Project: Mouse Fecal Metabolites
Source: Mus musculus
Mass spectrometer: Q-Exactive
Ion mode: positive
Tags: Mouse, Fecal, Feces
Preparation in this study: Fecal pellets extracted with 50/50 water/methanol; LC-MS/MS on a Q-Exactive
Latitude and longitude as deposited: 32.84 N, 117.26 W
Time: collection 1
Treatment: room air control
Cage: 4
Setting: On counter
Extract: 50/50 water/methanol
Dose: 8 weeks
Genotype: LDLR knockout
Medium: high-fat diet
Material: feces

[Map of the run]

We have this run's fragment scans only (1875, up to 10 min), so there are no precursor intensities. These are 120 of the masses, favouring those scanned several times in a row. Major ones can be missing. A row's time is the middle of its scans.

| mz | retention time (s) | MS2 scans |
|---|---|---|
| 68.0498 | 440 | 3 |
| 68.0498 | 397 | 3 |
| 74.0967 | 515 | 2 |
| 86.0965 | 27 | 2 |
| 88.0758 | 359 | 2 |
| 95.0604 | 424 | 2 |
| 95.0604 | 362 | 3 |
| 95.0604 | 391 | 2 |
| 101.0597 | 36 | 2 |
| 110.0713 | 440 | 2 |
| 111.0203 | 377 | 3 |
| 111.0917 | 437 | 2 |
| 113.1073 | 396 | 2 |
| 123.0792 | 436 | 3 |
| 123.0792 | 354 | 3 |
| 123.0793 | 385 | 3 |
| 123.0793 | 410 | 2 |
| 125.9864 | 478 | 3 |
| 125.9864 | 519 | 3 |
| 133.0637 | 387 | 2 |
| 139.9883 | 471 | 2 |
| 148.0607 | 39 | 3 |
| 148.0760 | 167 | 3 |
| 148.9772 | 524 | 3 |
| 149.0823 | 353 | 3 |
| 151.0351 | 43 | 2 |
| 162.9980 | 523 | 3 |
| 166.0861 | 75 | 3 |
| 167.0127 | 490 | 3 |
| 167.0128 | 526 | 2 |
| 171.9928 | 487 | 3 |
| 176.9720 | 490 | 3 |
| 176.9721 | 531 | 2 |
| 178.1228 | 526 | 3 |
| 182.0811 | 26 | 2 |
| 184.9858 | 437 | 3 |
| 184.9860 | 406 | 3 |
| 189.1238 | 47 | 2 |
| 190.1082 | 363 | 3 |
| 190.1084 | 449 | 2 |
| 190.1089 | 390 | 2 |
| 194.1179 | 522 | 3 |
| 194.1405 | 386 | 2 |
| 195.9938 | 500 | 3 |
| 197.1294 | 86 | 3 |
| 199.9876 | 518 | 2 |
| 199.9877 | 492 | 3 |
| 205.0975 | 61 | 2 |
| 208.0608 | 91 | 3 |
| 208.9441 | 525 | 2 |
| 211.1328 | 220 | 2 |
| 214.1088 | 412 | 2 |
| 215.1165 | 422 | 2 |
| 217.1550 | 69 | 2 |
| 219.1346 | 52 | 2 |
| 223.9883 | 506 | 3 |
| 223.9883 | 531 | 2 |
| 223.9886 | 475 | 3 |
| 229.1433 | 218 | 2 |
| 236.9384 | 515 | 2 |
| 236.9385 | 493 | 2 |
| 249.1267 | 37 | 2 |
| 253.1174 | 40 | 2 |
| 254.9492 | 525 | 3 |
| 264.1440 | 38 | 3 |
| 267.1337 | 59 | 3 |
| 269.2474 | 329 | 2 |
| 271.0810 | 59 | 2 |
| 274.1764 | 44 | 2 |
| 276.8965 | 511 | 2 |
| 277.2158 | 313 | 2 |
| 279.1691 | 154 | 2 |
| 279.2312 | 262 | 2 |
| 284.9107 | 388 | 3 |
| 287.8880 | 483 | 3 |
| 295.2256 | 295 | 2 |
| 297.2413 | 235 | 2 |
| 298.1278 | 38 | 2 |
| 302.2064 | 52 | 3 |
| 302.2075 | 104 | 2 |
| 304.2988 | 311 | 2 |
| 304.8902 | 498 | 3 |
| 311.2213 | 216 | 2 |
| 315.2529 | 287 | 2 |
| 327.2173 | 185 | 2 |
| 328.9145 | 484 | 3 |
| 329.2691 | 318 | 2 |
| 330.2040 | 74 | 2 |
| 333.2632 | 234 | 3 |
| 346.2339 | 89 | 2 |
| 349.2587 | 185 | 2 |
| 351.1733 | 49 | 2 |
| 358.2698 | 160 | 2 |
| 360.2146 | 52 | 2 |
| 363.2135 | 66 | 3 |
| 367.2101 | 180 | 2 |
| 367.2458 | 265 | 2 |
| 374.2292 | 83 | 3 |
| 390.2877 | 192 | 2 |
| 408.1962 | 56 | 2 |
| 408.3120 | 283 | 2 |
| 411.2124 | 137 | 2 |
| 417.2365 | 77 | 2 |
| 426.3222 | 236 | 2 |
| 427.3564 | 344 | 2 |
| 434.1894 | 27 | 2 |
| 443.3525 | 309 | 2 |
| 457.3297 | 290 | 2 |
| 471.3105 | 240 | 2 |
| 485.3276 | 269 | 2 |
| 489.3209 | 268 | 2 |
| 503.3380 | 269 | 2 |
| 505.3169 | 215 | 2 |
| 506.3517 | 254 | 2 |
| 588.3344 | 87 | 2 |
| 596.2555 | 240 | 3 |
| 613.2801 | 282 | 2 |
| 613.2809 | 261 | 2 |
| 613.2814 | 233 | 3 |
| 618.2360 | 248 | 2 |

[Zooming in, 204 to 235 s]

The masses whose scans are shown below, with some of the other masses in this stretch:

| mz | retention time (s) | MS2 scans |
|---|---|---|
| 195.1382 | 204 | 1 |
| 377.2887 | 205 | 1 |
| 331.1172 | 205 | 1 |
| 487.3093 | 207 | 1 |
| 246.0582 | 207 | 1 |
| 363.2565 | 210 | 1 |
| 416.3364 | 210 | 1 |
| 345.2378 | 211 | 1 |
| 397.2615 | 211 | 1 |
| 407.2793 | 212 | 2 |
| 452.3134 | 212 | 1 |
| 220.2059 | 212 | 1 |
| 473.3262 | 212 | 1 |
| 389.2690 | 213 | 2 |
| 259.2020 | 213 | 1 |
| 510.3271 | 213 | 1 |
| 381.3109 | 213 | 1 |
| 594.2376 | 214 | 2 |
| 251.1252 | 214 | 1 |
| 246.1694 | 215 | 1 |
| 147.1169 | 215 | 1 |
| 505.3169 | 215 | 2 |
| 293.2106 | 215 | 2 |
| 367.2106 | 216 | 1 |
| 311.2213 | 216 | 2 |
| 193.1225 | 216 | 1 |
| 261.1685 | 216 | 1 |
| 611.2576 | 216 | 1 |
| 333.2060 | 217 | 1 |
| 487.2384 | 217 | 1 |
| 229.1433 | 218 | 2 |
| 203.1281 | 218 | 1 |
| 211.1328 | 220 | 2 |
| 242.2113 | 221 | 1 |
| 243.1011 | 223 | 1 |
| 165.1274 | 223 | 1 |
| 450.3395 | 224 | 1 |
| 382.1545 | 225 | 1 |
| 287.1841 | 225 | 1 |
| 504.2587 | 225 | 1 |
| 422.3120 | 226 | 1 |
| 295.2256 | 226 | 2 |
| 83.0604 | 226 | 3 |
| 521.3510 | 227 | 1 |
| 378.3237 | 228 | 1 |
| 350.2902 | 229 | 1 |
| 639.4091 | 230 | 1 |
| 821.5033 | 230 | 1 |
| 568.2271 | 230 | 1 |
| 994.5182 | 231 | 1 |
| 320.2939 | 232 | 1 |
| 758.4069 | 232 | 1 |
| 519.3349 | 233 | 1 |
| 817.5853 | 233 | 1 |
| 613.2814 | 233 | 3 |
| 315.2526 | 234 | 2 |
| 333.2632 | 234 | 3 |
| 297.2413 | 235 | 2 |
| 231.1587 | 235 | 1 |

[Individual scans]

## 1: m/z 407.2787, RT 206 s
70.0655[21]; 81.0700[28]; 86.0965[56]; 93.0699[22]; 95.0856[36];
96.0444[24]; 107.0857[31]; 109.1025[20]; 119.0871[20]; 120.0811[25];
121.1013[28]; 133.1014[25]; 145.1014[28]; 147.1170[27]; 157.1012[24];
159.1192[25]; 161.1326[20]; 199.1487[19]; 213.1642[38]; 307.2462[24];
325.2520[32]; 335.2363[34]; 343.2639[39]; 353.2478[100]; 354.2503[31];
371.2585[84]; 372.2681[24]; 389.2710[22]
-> Losses from the precursor: H2O to 389.2710, 2 H2O to 371.2585, 3 H2O to 353.2478, CH2O2 + H2O to 343.2639. Low-mass fragments fit 161.1326 C12H17+, 157.1012 C12H13+, 147.1170 C11H15+, 145.1014 C11H13+, 133.1014 C10H13+, 120.0811 C8H10N+, 109.1025 C8H13+, 107.0857 C8H11+, 95.0856 C7H11+, 93.0699 C7H9+, 86.0965 C5H12N+, 81.0700 C6H9+, 70.0655 C4H8N+. No formula scored well. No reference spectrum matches.

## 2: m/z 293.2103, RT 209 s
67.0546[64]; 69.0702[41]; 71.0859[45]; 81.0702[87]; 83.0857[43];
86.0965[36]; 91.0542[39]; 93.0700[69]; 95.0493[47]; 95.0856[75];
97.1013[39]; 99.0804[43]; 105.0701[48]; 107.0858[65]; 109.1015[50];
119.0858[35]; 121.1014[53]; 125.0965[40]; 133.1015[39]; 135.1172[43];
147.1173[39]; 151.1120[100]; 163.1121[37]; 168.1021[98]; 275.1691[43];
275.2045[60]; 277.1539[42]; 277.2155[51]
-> Low-mass fragments fit 147.1173 C11H15+, 135.1172 C10H15+, 133.1015 C10H13+, 119.0858 C9H11+, 109.1015 C8H13+, 107.0858 C8H11+, 105.0701 C8H9+, 97.1013 C7H13+, 95.0856 C7H11+, 93.0700 C7H9+, 91.0542 C7H7+, 86.0965 C5H12N+, 83.0857 C6H11+, 81.0702 C6H9+, 71.0859 C5H11+, 69.0702 C5H9+, 67.0546 C5H7+. No formula scored well. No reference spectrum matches.

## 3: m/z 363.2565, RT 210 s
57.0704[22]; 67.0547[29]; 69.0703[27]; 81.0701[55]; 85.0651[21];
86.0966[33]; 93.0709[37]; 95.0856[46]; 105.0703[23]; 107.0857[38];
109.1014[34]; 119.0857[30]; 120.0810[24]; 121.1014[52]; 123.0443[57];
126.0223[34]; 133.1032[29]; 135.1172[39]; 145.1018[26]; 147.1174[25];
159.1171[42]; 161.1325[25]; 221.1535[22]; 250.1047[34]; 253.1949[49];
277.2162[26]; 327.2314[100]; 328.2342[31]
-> Low-mass fragments fit 161.1325 C12H17+, 159.1171 C12H15+, 147.1174 C11H15+, 145.1018 C11H13+, 135.1172 C10H15+, 120.0810 C8H10N+, 119.0857 C9H11+, 109.1014 C8H13+, 107.0857 C8H11+, 105.0703 C8H9+, 95.0856 C7H11+, 93.0709 C7H9+, 86.0966 C5H12N+, 81.0701 C6H9+, 69.0703 C5H9+, 67.0547 C5H7+, 57.0704 C4H9+. No formula scored well. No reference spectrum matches.

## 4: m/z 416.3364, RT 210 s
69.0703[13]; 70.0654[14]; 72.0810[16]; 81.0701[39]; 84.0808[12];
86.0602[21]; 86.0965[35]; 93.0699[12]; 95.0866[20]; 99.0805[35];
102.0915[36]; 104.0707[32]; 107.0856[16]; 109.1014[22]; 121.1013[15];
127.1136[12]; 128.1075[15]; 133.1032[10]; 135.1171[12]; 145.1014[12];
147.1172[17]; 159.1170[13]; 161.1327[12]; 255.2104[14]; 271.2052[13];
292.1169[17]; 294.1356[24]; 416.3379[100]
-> Low-mass fragments fit 161.1327 C12H17+, 159.1170 C12H15+, 147.1172 C11H15+, 145.1014 C11H13+, 135.1171 C10H15+, 109.1014 C8H13+, 107.0856 C8H11+, 104.0707 C4H10NO2+, 95.0866 C7H11+, 93.0699 C7H9+, 86.0965 C5H12N+, 86.0602 C4H8NO+, 84.0808 C5H10N+, 81.0701 C6H9+, 72.0810 C4H10N+, 70.0654 C4H8N+, 69.0703 C5H9+. Ranked ion formulas (unconfirmed): C23H46NO5+, score 0.34. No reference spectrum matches.

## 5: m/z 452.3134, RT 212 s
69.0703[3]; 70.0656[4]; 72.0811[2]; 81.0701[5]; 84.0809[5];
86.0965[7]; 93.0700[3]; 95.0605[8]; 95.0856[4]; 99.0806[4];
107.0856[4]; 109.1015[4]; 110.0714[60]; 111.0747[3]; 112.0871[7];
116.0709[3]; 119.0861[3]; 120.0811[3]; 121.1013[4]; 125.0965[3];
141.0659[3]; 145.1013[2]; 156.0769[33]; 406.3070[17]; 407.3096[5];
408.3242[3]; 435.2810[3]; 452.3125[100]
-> Ion C24H42N3O5+, likely [M+H]+ of C24H41N3O5; structure open.
Structure candidates for C24H41N3O5 [M+H]+, most likely first:
- 0.12 O=C(O)CCCCCCCCCCCCCCCCC(=O)NC(Cc1cnc[nH]1)C(=O)O (in silico)
- 0.04 O=C(CCCCCCCC1OC1CCCCCCCCO)NC(Cc1cnc[nH]1)C(=O)O (in silico)
- 0.84 not listed
Annotated peaks:
- 69.0703 = C5H9+
- 70.0656 = C4H8N+
- 72.0811 = C4H10N+
- 81.0701 = C6H9+
- 84.0809 = C5H10N+
- 86.0965 = C5H12N+
- 93.0700 = C7H9+
- 95.0605 = C5H7N2+
- 95.0856 = C7H11+
- 99.0806 = C6H11O+
- 107.0856 = C8H11+
- 109.1015 = C8H13+
- 110.0714 = C5H8N3+
- 112.0871 = C5H10N3+
- 116.0709 = C5H10NO2+
- 119.0861 = C9H11+
- 120.0811 = C8H10N+
- 125.0965 = C8H13O+
- 141.0659 = C6H9N2O2+
- 156.0769 = C6H10N3O2+
- 406.3070 = C23H40N3O3+
- 408.3242 = C23H42N3O3+
- 452.3125 = C24H42N3O5+ precursor

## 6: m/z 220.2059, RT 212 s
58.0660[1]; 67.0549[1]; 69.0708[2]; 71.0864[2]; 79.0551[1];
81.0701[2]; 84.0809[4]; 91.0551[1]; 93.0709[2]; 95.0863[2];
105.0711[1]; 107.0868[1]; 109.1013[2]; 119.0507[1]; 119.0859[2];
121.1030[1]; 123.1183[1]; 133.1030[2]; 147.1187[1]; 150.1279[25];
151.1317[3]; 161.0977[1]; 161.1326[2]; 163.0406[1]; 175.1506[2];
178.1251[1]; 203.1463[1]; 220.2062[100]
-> Ion formula C15H26N+; adduct and structure open.
Annotated peaks:
- 58.0660 = C3H8N+
- 67.0549 = C5H7+
- 69.0708 = C5H9+
- 71.0864 = C5H11+
- 81.0701 = C6H9+
- 84.0809 = C5H10N+
- 93.0709 = C7H9+
- 95.0863 = C7H11+
- 105.0711 = C8H9+
- 107.0868 = C8H11+
- 109.1013 = C8H13+
- 119.0859 = C9H11+
- 123.1183 = C9H15+
- 150.1279 = C10H16N+
- 161.1326 = C12H17+
- 220.2062 = C15H26N+ precursor

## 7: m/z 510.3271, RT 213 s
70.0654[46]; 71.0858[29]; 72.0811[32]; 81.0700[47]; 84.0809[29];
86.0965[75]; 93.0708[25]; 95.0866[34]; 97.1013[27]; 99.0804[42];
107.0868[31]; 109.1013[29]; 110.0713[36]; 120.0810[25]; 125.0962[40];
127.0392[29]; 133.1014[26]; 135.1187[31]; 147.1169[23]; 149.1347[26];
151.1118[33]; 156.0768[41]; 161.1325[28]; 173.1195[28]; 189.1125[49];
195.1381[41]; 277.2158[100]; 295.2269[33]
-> Ion formula C24H48NO10+; adduct and structure open.
Annotated peaks:
- 71.0858 = C5H11+
- 81.0700 = C6H9+
- 93.0708 = C7H9+
- 95.0866 = C7H11+
- 97.1013 = C7H13+
- 99.0804 = C6H11O+
- 107.0868 = C8H11+
- 109.1013 = C8H13+
- 125.0962 = C8H13O+
- 127.0392 = C6H7O3+
- 133.1014 = C10H13+
- 147.1169 = C11H15+
- 151.1118 = C10H15O+
- 161.1325 = C12H17+
- 189.1125 = C9H17O4+
- 195.1381 = C12H19O2+
- 277.2158 = C18H29O2+

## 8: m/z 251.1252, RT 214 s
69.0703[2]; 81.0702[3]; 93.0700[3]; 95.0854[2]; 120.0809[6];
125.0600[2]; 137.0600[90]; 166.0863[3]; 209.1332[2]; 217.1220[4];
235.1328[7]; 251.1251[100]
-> Ion formula C12H20NaO4+; adduct and structure open.
Annotated peaks:
- 137.0600 = C8H9O2+
- 251.1251 = C12H20NaO4+ precursor

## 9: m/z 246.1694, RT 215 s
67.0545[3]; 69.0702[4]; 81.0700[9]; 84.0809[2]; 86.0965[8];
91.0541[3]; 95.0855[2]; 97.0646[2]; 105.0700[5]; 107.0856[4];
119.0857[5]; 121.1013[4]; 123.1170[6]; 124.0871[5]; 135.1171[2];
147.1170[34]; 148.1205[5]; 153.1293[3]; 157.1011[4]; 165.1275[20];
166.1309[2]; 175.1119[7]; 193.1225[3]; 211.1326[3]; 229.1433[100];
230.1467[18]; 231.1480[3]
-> Likely the lipid FA 12:2;O2 (C12H20O4, [M+NH4]+).
Annotated peaks:
- 81.0700 = C6H9+
- 105.0700 = C8H9+
- 119.0857 = C9H11+
- 123.1170 = C9H15+
- 147.1170 = C11H15+
- 157.1011 = C12H13+
- 165.1275 = C11H17O+
- 175.1119 = C12H15O+
- 229.1433 = C12H21O4+

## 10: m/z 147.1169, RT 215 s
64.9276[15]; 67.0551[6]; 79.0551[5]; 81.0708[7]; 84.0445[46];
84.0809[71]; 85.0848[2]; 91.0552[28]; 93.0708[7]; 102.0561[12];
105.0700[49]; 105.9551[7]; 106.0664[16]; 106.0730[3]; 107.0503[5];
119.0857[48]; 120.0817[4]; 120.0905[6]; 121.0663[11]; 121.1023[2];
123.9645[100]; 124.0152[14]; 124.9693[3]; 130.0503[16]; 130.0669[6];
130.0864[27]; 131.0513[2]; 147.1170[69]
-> Losses from the precursor: C2H4 to 119.0857, C3H6 to 105.0700, C4H8 to 91.0552. Low-mass fragments fit 119.0857 C9H11+, 105.0700 C8H9+, 93.0708 C7H9+, 91.0552 C7H7+, 81.0708 C6H9+, 67.0551 C5H7+. No formula scored well. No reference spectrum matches.

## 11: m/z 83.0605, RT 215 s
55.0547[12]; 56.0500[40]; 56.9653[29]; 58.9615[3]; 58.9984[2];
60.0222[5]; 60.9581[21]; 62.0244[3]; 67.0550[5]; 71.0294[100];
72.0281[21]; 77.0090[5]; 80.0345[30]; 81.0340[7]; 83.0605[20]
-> Ion formula C4H7N2+; adduct and structure open. This scan alone may not settle the call. Some main peaks are unassigned, so the spectrum may be mixed.

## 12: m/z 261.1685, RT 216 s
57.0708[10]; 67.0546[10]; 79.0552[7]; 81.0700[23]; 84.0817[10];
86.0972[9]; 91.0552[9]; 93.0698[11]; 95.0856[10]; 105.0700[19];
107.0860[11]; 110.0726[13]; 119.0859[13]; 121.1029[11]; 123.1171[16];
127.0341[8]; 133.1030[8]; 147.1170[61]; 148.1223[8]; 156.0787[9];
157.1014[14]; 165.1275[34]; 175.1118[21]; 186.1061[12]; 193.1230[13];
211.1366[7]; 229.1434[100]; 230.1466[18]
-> Ion C13H25O5+, likely [M+H]+ of C13H24O5; structure open.
Structure candidates for C13H24O5 [M+H]+, most likely first:
- 0.08 COC(=O)CCCCCCCCC(O)CC(=O)O (in silico)
- 0.04 3-methoxydodecanedioic acid, COC(CCCCCCCCC(=O)O)CC(=O)O
- 0.88 not listed
Annotated peaks:
- 57.0708 = C4H9+
- 67.0546 = C5H7+
- 79.0552 = C6H7+
- 81.0700 = C6H9+
- 91.0552 = C7H7+
- 93.0698 = C7H9+
- 95.0856 = C7H11+
- 105.0700 = C8H9+
- 107.0860 = C8H11+
- 119.0859 = C9H11+
- 123.1171 = C9H15+
- 147.1170 = C11H15+
- 157.1014 = C12H13+
- 165.1275 = C11H17O+
- 175.1118 = C12H15O+
- 193.1230 = C12H17O2+
- 229.1434 = C12H21O4+

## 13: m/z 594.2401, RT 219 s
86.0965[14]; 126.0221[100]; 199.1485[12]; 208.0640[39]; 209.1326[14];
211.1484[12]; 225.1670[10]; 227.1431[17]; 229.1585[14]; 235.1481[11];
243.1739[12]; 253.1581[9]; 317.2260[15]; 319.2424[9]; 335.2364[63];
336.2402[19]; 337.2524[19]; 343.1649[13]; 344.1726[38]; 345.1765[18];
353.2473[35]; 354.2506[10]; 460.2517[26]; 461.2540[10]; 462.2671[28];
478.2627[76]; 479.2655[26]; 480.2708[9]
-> Ion C26H44NO10S2+, likely [M+H]+ of C26H43NO10S2; structure open.
Annotated peaks:
- 86.0965 = C5H12N+
- 126.0221 = C2H8NO3S+
- 199.1485 = C15H19+
- 208.0640 = C7H14NO4S+
- 209.1326 = C16H17+
- 211.1484 = C16H19+
- 225.1670 = C14H25S+
- 227.1431 = C16H19O+
- 229.1585 = C16H21O+
- 235.1481 = C18H19+
- 243.1739 = C17H23O+
- 253.1581 = C18H21O+
- 317.2260 = C24H29+
- 319.2424 = C24H31+
- 335.2364 = C24H31O+
- 337.2524 = C24H33O+
- 353.2473 = C24H33O2+

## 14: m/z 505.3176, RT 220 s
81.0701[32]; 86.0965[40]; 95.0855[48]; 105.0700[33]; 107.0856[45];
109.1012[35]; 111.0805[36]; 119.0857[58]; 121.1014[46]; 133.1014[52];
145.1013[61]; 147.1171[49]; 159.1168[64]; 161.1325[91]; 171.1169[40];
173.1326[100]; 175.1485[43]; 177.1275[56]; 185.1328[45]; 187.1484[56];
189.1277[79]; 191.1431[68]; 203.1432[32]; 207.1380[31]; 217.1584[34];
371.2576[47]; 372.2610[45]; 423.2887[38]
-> Low-mass fragments fit 173.1326 C13H17+, 171.1169 C13H15+, 161.1325 C12H17+, 159.1168 C12H15+, 147.1171 C11H15+, 145.1013 C11H13+, 133.1014 C10H13+, 119.0857 C9H11+, 109.1012 C8H13+, 107.0856 C8H11+, 105.0700 C8H9+, 95.0855 C7H11+, 86.0965 C5H12N+, 81.0701 C6H9+. No formula scored well. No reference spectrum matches.

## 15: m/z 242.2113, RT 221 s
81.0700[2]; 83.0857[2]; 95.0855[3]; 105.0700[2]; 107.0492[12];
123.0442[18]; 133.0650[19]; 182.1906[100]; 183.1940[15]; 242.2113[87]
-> Ion C14H28NO2+, likely [M+H]+ of C14H27NO2; structure open.
Annotated peaks:
- 107.0492 = C7H7O+
- 182.1906 = C12H24N+
- 242.2113 = C14H28NO2+ precursor

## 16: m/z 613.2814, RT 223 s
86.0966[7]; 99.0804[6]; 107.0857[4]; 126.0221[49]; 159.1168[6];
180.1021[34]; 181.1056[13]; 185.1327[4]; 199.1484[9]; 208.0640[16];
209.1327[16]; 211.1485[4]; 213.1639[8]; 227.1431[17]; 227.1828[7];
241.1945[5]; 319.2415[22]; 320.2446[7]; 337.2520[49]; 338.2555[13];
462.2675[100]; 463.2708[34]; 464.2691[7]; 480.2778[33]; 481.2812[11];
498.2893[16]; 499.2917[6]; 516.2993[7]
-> [M+NH4]+ of C26H45NO10S2; a weak lead is 3-Sulfocholyltaurine, CC(CCC(=O)NCCS(=O)(=O)O)C1CCC2C3C(O)CC4CC(OS(=O)(=O)O)CCC4(C)C3CC(O)C12C or something close to it.
Structure candidates for C26H45NO10S2 [M+NH4]+, most likely first:
- 0.28 3-Sulfocholyltaurine, CC(CCC(=O)NCCS(=O)(=O)O)C1CCC2C3C(O)CC4CC(OS(=O)(=O)O)CCC4(C)C3CC(O)C12C
- 0.14 CC(CCC(=O)NCCS(=O)(=O)O)C1CCC2C3C(OS(=O)(=O)O)CC4CC(O)CCC4(C)C3CC(O)C12C
- 0.03 CC(CCC(=O)NCCS(=O)(=O)O)C1CCC2C3C(O)CC4CC(O)CCC4(C)C3CC(OS(=O)(=O)O)C12C (in silico)
- 0.55 not listed
Annotated peaks:
- 86.0966 = C5H12N+
- 99.0804 = C6H11O+
- 126.0221 = C2H8NO3S+
- 159.1168 = C12H15+
- 180.1021 = C10H14NO2+
- 185.1327 = C14H17+
- 199.1484 = C15H19+
- 208.0640 = C7H14NO4S+
- 211.1485 = C16H19+
- 213.1639 = C16H21+
- 227.1431 = C16H19O+
- 227.1828 = C14H27S+
- 241.1945 = C18H25+
- 498.2893 = C23H48NO6S2+
- 516.2993 = C26H46NO7S+

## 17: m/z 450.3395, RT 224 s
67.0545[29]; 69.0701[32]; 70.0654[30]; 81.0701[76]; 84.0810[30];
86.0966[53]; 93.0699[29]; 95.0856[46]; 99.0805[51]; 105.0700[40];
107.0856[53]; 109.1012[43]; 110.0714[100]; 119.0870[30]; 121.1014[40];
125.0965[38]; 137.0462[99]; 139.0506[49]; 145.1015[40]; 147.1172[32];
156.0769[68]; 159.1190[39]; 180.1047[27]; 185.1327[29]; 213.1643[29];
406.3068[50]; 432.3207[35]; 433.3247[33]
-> Low-mass fragments fit 147.1172 C11H15+, 145.1015 C11H13+, 109.1012 C8H13+, 107.0856 C8H11+, 105.0700 C8H9+, 95.0856 C7H11+, 93.0699 C7H9+, 86.0966 C5H12N+, 84.0810 C5H10N+, 81.0701 C6H9+, 70.0654 C4H8N+, 69.0701 C5H9+, 67.0545 C5H7+. No formula scored well. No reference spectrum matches.

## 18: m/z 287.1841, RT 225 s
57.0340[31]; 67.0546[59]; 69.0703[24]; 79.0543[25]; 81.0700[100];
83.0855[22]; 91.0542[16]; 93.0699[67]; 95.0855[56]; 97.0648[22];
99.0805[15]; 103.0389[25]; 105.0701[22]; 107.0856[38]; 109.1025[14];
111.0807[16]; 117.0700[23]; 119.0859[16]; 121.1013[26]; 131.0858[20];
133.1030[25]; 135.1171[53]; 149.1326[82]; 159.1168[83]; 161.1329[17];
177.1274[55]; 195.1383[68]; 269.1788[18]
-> Low-mass fragments fit 161.1329 C12H17+, 159.1168 C12H15+, 149.1326 C11H17+, 135.1171 C10H15+, 131.0858 C10H11+, 119.0859 C9H11+, 117.0700 C9H9+, 109.1025 C8H13+, 107.0856 C8H11+, 105.0701 C8H9+, 103.0389 C4H7O3+, 95.0855 C7H11+, 93.0699 C7H9+, 91.0542 C7H7+, 83.0855 C6H11+, 81.0700 C6H9+, 79.0543 C6H7+, 69.0703 C5H9+, 67.0546 C5H7+, 57.0340 C3H5O+. No formula scored well. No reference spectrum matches.

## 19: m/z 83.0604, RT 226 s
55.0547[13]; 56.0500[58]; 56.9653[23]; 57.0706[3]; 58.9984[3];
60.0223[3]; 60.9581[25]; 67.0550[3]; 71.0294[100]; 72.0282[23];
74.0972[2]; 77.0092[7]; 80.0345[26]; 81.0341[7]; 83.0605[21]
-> Ion formula C4H7N2+; adduct and structure open. This scan alone may not settle the call. Some main peaks are unassigned, so the spectrum may be mixed.

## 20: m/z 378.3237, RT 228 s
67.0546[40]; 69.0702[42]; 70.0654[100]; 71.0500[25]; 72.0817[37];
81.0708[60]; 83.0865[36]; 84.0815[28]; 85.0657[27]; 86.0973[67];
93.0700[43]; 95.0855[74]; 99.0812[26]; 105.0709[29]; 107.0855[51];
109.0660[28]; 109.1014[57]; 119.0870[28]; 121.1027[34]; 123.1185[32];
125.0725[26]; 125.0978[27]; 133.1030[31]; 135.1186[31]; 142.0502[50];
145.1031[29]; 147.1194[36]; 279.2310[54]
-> Tentative composition C20H44NO5+. This scan alone may not settle the call.
Annotated peaks:
- 67.0546 = C5H7+
- 69.0702 = C5H9+
- 71.0500 = C4H7O+
- 81.0708 = C6H9+
- 83.0865 = C6H11+
- 85.0657 = C5H9O+
- 93.0700 = C7H9+
- 95.0855 = C7H11+
- 99.0812 = C6H11O+
- 105.0709 = C8H9+
- 107.0855 = C8H11+
- 109.0660 = C7H9O+
- 109.1014 = C8H13+
- 119.0870 = C9H11+
- 279.2310 = C18H31O2+

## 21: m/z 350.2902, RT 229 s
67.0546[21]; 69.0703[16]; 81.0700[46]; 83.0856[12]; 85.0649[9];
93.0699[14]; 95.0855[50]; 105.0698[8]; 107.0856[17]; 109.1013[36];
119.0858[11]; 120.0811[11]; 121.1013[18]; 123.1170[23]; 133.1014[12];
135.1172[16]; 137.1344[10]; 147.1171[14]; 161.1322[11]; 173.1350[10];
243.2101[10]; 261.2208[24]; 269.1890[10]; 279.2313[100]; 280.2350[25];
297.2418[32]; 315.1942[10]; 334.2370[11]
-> Ion C18H40NO5+, likely [M+NH4]+ of C18H36O5; structure open.
Structure candidates for C18H36O5 [M+NH4]+, most likely first:
- 0.19 Isophloionolic acid, O=C(O)CCCCCCCC(O)C(O)CCCCCCCCO
- 0.81 not listed
Annotated peaks:
- 67.0546 = C5H7+
- 69.0703 = C5H9+
- 81.0700 = C6H9+
- 83.0856 = C6H11+
- 85.0649 = C5H9O+
- 93.0699 = C7H9+
- 95.0855 = C7H11+
- 105.0698 = C8H9+
- 107.0856 = C8H11+
- 109.1013 = C8H13+
- 119.0858 = C9H11+
- 123.1170 = C9H15+
- 133.1014 = C10H13+
- 135.1172 = C10H15+
- 147.1171 = C11H15+
- 161.1322 = C12H17+
- 261.2208 = C18H29O+
- 279.2313 = C18H31O2+
- 297.2418 = C18H33O3+

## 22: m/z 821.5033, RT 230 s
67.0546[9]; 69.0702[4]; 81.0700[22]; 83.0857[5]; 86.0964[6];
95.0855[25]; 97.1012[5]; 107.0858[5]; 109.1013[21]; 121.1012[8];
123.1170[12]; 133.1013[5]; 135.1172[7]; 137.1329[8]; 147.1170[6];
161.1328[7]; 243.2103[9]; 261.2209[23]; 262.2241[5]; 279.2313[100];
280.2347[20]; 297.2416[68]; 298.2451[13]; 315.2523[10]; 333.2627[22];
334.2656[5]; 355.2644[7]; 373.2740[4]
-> Low-mass fragments fit 161.1328 C12H17+, 147.1170 C11H15+, 137.1329 C10H17+, 135.1172 C10H15+, 123.1170 C9H15+, 109.1013 C8H13+, 107.0858 C8H11+, 95.0855 C7H11+, 86.0964 C5H12N+, 81.0700 C6H9+, 67.0546 C5H7+. No formula scored well. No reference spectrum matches.

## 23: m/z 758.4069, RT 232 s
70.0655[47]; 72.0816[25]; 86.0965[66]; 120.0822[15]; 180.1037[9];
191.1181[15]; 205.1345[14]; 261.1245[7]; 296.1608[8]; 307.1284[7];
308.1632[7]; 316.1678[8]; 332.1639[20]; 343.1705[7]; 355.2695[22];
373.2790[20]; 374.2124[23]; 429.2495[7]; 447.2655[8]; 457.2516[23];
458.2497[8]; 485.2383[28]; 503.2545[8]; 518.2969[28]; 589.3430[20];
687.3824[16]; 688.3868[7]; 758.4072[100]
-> Low-mass fragments fit 86.0965 C5H12N+, 72.0816 C4H10N+, 70.0655 C4H8N+. No formula scored well. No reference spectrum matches.

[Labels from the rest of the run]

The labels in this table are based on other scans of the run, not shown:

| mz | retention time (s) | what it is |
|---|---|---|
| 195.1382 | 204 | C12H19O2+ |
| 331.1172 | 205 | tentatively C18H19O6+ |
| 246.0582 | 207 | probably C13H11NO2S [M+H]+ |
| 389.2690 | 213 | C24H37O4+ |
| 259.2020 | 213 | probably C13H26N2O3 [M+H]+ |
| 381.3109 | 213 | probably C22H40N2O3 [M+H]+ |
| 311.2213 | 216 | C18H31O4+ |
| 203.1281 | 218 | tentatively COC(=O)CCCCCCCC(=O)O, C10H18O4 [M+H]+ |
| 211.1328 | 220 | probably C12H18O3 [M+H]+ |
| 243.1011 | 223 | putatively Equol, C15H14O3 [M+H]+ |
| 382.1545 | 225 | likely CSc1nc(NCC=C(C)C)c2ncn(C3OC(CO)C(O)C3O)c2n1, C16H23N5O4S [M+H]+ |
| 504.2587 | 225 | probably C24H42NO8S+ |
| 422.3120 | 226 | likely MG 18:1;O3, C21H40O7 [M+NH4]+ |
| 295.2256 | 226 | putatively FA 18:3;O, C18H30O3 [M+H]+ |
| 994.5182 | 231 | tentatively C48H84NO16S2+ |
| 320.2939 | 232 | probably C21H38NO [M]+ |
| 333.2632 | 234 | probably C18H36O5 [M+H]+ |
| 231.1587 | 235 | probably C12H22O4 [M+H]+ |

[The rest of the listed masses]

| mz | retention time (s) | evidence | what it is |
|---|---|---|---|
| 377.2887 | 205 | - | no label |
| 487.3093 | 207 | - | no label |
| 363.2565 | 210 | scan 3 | no label |
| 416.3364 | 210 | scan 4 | no label |
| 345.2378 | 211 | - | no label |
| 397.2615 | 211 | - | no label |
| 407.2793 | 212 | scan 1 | no label |
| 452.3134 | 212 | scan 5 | probably C24H41N3O5 [M+H]+ |
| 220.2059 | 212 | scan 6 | C15H26N+ |
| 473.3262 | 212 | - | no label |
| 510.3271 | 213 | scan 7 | C24H48NO10+ |
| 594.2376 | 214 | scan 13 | probably C26H43NO10S2 [M+H]+ |
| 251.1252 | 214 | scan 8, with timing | probably [M+Na]+ of the molecule that gives 246.1694 (likely FA 12:2;O2) |
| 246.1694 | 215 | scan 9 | likely FA 12:2;O2, C12H20O4 [M+NH4]+ |
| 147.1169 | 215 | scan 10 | no label |
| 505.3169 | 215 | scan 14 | no label |
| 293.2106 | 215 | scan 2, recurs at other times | no label (perhaps background, or a peak's tail) |
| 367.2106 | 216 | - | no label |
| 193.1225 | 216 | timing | probably [M+H-2H2O]+ of the molecule that gives 246.1694 (likely FA 12:2;O2) |
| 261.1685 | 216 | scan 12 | probably C13H24O5 [M+H]+ |
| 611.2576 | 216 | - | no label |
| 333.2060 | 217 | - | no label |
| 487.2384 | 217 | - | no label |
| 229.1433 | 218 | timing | probably [M+H]+ of the molecule that gives 246.1694 (likely FA 12:2;O2) |
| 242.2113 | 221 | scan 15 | probably C14H27NO2 [M+H]+ |
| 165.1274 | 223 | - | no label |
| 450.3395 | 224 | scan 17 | no label |
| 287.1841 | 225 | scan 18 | no label |
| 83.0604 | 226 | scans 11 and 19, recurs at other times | probably C4H7N2+ (the spectrum may be mixed) (perhaps background, or a peak's tail) |
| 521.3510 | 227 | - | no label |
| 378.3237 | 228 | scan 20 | tentatively C20H44NO5+ |
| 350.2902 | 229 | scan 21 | probably C18H36O5 [M+NH4]+ |
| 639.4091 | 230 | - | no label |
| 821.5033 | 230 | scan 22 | no label |
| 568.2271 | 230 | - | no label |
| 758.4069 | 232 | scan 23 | no label |
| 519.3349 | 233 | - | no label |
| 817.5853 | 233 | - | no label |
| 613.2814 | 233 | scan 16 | tentatively 3-Sulfocholyltaurine or an isomer, C26H45NO10S2 [M+NH4]+ |
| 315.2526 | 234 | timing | probably [M+H-H2O]+ of the molecule that gives 350.2902 (C18H36O5) |
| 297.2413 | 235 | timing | probably [M+H-2H2O]+ of the molecule that gives 333.2632 (C18H36O5) |

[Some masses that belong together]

- At 215 s, 4 masses probably come from one molecule, likely FA 12:2;O2 (C12H20O4): 246.1694 [M+NH4]+, 229.1433 [M+H]+, 251.1252 [M+Na]+ and 193.1225 [M+H-2H2O]+.
- At 229 s, 2 masses probably come from one molecule, C18H36O5: 350.2902 [M+NH4]+ and 315.2526 [M+H-H2O]+.
- At 234 s, 2 masses probably come from one molecule, C18H36O5: 333.2632 [M+H]+ and 297.2413 [M+H-2H2O]+.